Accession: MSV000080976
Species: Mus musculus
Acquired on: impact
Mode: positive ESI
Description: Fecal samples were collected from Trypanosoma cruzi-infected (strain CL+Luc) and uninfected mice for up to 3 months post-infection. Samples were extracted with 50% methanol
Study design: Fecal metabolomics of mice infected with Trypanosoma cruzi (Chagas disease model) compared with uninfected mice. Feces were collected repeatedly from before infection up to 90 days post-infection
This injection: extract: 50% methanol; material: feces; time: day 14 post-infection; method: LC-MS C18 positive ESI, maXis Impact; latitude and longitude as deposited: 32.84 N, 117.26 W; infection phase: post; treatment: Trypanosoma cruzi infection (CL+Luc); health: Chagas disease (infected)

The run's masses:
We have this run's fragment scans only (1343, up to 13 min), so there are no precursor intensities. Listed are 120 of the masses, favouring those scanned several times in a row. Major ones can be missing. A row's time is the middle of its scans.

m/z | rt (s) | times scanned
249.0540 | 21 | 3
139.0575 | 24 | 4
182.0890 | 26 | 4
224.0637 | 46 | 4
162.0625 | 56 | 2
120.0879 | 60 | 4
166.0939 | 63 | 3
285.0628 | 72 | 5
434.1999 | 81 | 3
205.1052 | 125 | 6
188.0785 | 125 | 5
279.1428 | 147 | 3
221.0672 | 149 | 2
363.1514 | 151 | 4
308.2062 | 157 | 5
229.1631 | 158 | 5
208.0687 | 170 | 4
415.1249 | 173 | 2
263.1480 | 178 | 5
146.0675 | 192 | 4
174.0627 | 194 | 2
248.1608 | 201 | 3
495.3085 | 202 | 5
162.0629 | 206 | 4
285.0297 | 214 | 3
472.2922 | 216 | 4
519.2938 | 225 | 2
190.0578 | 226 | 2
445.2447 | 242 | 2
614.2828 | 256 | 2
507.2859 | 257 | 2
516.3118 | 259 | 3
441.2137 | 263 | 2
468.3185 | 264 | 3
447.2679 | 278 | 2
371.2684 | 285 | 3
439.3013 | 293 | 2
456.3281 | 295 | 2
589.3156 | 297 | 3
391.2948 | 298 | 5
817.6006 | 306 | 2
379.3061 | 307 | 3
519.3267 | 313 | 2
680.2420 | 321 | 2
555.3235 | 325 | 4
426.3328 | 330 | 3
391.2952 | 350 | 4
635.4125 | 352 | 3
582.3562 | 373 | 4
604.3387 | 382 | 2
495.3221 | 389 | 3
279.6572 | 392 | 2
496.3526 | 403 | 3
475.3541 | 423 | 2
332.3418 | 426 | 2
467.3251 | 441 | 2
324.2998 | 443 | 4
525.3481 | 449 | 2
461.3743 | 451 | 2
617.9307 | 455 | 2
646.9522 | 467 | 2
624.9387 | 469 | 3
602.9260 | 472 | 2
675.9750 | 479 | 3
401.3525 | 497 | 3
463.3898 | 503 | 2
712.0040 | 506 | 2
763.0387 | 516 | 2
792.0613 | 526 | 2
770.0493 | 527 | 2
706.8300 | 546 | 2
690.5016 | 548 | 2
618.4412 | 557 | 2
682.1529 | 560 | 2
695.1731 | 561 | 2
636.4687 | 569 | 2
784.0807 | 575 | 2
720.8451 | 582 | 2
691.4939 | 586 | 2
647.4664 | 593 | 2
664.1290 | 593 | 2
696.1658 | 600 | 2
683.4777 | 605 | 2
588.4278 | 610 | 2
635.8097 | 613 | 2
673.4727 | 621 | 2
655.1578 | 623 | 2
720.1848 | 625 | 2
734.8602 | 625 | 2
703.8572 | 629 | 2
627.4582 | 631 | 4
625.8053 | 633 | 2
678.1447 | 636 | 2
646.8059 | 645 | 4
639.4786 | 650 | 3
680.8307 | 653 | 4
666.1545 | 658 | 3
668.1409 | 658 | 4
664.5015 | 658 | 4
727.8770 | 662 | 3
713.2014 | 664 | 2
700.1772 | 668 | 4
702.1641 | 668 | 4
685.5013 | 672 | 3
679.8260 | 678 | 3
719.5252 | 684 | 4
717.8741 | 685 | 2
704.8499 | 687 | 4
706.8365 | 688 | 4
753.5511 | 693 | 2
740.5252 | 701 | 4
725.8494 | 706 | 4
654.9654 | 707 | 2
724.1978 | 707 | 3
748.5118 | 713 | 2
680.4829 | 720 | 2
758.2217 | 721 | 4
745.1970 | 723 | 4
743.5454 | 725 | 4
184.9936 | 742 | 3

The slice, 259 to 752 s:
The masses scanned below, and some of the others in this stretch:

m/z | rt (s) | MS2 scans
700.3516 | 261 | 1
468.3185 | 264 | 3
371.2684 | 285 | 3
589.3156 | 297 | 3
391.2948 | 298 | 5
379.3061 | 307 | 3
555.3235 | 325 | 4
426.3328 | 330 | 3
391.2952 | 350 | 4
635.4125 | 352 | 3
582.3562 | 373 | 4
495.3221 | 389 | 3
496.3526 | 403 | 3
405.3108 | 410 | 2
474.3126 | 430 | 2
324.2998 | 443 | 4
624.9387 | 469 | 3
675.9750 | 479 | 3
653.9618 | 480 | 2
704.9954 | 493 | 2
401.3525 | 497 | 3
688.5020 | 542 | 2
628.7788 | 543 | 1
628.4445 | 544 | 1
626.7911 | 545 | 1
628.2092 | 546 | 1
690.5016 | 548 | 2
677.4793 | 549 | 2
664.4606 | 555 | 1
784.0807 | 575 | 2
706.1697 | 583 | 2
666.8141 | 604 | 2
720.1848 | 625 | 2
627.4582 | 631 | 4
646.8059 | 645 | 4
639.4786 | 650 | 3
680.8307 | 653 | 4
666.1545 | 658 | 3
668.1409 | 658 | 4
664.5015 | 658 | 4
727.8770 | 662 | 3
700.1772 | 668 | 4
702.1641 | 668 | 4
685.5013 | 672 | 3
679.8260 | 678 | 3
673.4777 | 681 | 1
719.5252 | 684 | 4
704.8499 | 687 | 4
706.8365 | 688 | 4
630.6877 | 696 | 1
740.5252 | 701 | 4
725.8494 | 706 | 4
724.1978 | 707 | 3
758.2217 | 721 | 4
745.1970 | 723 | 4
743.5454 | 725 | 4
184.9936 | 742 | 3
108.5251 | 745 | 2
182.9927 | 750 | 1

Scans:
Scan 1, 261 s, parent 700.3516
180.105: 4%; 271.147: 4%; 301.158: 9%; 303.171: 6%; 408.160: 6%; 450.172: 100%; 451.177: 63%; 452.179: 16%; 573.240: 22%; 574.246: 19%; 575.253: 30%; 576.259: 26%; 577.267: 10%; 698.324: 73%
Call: Ion C38H44F2N7O4+; neutral C38H43F2N7O4, RDBE 20; structure open.
Annotated peaks: m/z 180.105 C7H15FNO3+

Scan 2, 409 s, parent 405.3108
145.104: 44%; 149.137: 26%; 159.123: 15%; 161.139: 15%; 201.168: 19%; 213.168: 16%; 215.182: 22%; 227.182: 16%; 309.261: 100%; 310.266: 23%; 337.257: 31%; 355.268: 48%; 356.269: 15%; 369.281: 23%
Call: Tentative composition C27H42NaO+. Another ion of the same compound would help confirm this. Much of the strong signal is not assigned to this ion.

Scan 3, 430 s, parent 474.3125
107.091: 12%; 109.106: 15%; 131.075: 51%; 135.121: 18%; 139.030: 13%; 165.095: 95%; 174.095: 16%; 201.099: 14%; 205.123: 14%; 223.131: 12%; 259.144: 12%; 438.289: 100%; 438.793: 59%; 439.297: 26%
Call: Neutral losses: 2 H2O to 438.289. Formula: undetermined. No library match.

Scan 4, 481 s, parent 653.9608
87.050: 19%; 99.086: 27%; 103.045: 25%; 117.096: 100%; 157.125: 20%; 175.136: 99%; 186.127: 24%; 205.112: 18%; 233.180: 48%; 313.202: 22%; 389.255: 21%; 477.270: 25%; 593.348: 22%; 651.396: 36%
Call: Formula: undetermined. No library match.

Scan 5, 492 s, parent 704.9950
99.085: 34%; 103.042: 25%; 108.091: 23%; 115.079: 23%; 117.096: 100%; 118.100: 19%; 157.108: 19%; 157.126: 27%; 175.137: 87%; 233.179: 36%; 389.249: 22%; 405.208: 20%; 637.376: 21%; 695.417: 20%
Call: Formula: undetermined. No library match.

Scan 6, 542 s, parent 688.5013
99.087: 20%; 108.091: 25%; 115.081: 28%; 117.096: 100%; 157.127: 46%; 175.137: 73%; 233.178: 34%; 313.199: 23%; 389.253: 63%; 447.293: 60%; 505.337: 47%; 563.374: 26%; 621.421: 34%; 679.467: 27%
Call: Tentative composition C37H70NO10+. This spectrum alone may not be enough to confirm it.

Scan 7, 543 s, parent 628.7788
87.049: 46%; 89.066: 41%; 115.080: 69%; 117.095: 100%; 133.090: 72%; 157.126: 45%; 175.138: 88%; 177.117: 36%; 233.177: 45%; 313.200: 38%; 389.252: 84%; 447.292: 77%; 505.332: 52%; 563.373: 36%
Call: Likely siloxane background ion. A better scan would help confirm this.

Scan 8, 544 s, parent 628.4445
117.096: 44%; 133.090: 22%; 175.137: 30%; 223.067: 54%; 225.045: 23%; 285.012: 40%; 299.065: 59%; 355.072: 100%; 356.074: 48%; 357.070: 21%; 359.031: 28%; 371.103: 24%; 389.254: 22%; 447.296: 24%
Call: Likely siloxane background ion.

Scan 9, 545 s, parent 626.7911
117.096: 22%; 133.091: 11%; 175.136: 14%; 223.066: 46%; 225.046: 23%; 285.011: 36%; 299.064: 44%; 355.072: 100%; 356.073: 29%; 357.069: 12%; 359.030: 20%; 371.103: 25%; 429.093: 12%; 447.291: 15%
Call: Likely siloxane background ion.

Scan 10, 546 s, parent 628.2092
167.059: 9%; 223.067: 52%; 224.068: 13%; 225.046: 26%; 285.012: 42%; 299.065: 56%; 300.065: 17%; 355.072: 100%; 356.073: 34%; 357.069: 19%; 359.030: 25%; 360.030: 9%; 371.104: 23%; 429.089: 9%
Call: Likely siloxane background ion.

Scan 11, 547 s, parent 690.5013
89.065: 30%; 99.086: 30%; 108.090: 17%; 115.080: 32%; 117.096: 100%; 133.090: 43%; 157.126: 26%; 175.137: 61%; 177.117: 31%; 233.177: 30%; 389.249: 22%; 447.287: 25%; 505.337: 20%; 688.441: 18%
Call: Tentative composition C33H72NO13+. This spectrum alone may not be enough to confirm it. Much of the strong signal is not assigned to this ion.

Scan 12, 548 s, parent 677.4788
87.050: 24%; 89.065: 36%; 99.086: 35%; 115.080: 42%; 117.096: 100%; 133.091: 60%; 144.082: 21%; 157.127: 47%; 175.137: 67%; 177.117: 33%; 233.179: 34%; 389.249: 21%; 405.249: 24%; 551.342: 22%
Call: By mass alone: 144.082 C10H10N+. Formula: undetermined. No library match.

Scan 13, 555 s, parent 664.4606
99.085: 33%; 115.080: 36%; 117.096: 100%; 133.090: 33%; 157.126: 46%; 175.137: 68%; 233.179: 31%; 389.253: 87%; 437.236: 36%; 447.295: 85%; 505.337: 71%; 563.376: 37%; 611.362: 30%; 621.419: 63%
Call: Formula: undetermined. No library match.

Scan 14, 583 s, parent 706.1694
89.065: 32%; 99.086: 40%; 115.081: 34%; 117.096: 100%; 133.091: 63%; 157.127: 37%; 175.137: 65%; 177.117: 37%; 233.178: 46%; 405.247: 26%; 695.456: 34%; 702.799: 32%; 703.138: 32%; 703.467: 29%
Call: Tentative formulas, best first: C33H38BrFNO10+ 1.00. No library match.

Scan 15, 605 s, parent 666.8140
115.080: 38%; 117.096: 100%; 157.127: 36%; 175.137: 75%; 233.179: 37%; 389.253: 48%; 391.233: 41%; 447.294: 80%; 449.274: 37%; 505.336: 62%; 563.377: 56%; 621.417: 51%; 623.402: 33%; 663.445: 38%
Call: Likely inorganic or metal-containing ion. A better scan would help confirm this.

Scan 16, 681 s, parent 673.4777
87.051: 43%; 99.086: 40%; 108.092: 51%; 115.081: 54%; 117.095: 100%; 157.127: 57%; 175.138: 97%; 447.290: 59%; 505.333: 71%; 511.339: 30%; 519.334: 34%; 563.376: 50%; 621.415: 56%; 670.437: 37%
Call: Formula: undetermined. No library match.

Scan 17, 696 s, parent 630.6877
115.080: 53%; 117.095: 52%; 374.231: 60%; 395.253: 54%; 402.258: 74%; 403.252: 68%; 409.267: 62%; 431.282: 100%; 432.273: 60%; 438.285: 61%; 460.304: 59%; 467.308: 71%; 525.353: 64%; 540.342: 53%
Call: Likely inorganic or metal-containing ion. A better scan would help confirm this.

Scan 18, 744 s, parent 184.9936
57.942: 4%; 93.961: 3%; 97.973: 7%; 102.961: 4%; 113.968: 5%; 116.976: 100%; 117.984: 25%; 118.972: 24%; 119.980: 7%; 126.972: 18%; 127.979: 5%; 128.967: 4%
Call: Likely inorganic or metal-containing ion.

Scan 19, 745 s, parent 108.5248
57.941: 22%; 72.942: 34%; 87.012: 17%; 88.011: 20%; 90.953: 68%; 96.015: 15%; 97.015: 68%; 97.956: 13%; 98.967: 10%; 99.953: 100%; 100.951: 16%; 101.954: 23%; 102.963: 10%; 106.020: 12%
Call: Likely inorganic or metal-containing ion.

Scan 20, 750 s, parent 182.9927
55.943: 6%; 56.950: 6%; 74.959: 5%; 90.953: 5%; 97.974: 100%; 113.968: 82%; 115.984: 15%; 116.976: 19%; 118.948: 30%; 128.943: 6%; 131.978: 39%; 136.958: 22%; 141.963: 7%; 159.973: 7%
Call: Likely inorganic or metal-containing ion.

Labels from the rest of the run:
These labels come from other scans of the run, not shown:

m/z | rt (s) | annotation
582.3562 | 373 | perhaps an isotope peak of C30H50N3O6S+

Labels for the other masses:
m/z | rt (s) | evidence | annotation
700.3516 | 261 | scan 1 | C38H44F2N7O4+
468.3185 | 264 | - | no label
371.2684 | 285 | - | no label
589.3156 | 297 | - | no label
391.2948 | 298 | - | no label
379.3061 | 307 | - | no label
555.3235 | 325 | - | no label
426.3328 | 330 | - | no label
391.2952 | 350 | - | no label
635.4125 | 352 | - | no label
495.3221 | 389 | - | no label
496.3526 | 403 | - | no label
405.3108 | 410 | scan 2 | tentatively C27H42NaO+ (the spectrum may be mixed)
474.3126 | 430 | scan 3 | no label
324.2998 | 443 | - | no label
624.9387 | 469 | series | likely a PEG-type polymer or detergent, one of a series 44.026 Da apart in neutral mass
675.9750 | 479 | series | likely a PEG-type polymer or detergent, one of a series 44.026 Da apart in neutral mass
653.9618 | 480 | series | likely a PEG-type polymer or detergent, one of a series 44.026 Da apart in neutral mass
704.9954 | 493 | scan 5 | no label
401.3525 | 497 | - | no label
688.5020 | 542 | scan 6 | tentatively C37H70NO10+
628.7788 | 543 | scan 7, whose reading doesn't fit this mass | likely a PEG-type polymer or detergent, one of a series 44.026 Da apart in neutral mass
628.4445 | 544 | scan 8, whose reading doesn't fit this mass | no label
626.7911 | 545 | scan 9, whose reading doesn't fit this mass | no label
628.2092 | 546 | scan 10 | probably a siloxane background ion
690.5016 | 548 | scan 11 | tentatively C33H72NO13+ (the spectrum may be mixed)
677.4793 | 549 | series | likely a PEG-type polymer or detergent, one of a series 44.026 Da apart in neutral mass
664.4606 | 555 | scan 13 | no label
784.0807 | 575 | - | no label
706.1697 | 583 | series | likely a PEG-type polymer or detergent, one of a series 44.026 Da apart in neutral mass
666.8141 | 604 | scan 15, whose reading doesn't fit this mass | likely a PEG-type polymer or detergent, one of a series 44.026 Da apart in neutral mass
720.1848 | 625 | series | likely a PEG-type polymer or detergent, one of a series 44.026 Da apart in neutral mass
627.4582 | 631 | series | likely a PEG-type polymer or detergent, one of a series 44.026 Da apart in neutral mass
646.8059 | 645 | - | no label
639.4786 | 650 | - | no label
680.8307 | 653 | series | likely a PEG-type polymer or detergent, one of a series 44.026 Da apart in neutral mass
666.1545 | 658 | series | likely a PEG-type polymer or detergent, one of a series 44.026 Da apart in neutral mass
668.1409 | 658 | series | likely a PEG-type polymer or detergent, one of a series 44.026 Da apart in neutral mass
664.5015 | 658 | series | likely a PEG-type polymer or detergent, one of a series 44.026 Da apart in neutral mass
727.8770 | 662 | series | likely a PEG-type polymer or detergent, one of a series 44.026 Da apart in neutral mass
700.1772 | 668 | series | likely a PEG-type polymer or detergent, one of a series 44.026 Da apart in neutral mass
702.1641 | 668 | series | likely a PEG-type polymer or detergent, one of a series 44.026 Da apart in neutral mass
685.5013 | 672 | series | likely a PEG-type polymer or detergent, one of a series 44.026 Da apart in neutral mass
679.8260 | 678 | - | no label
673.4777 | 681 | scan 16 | no label
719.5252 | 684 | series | likely a PEG-type polymer or detergent, one of a series 44.026 Da apart in neutral mass
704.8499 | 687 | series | likely a PEG-type polymer or detergent, one of a series 44.026 Da apart in neutral mass
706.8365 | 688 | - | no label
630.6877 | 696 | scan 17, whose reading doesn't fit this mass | no label
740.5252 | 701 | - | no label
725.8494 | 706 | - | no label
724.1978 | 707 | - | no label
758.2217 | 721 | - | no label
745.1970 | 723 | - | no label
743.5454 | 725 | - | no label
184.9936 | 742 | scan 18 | probably an inorganic or metal-containing ion
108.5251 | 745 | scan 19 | probably an inorganic or metal-containing ion
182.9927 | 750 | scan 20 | probably an inorganic or metal-containing ion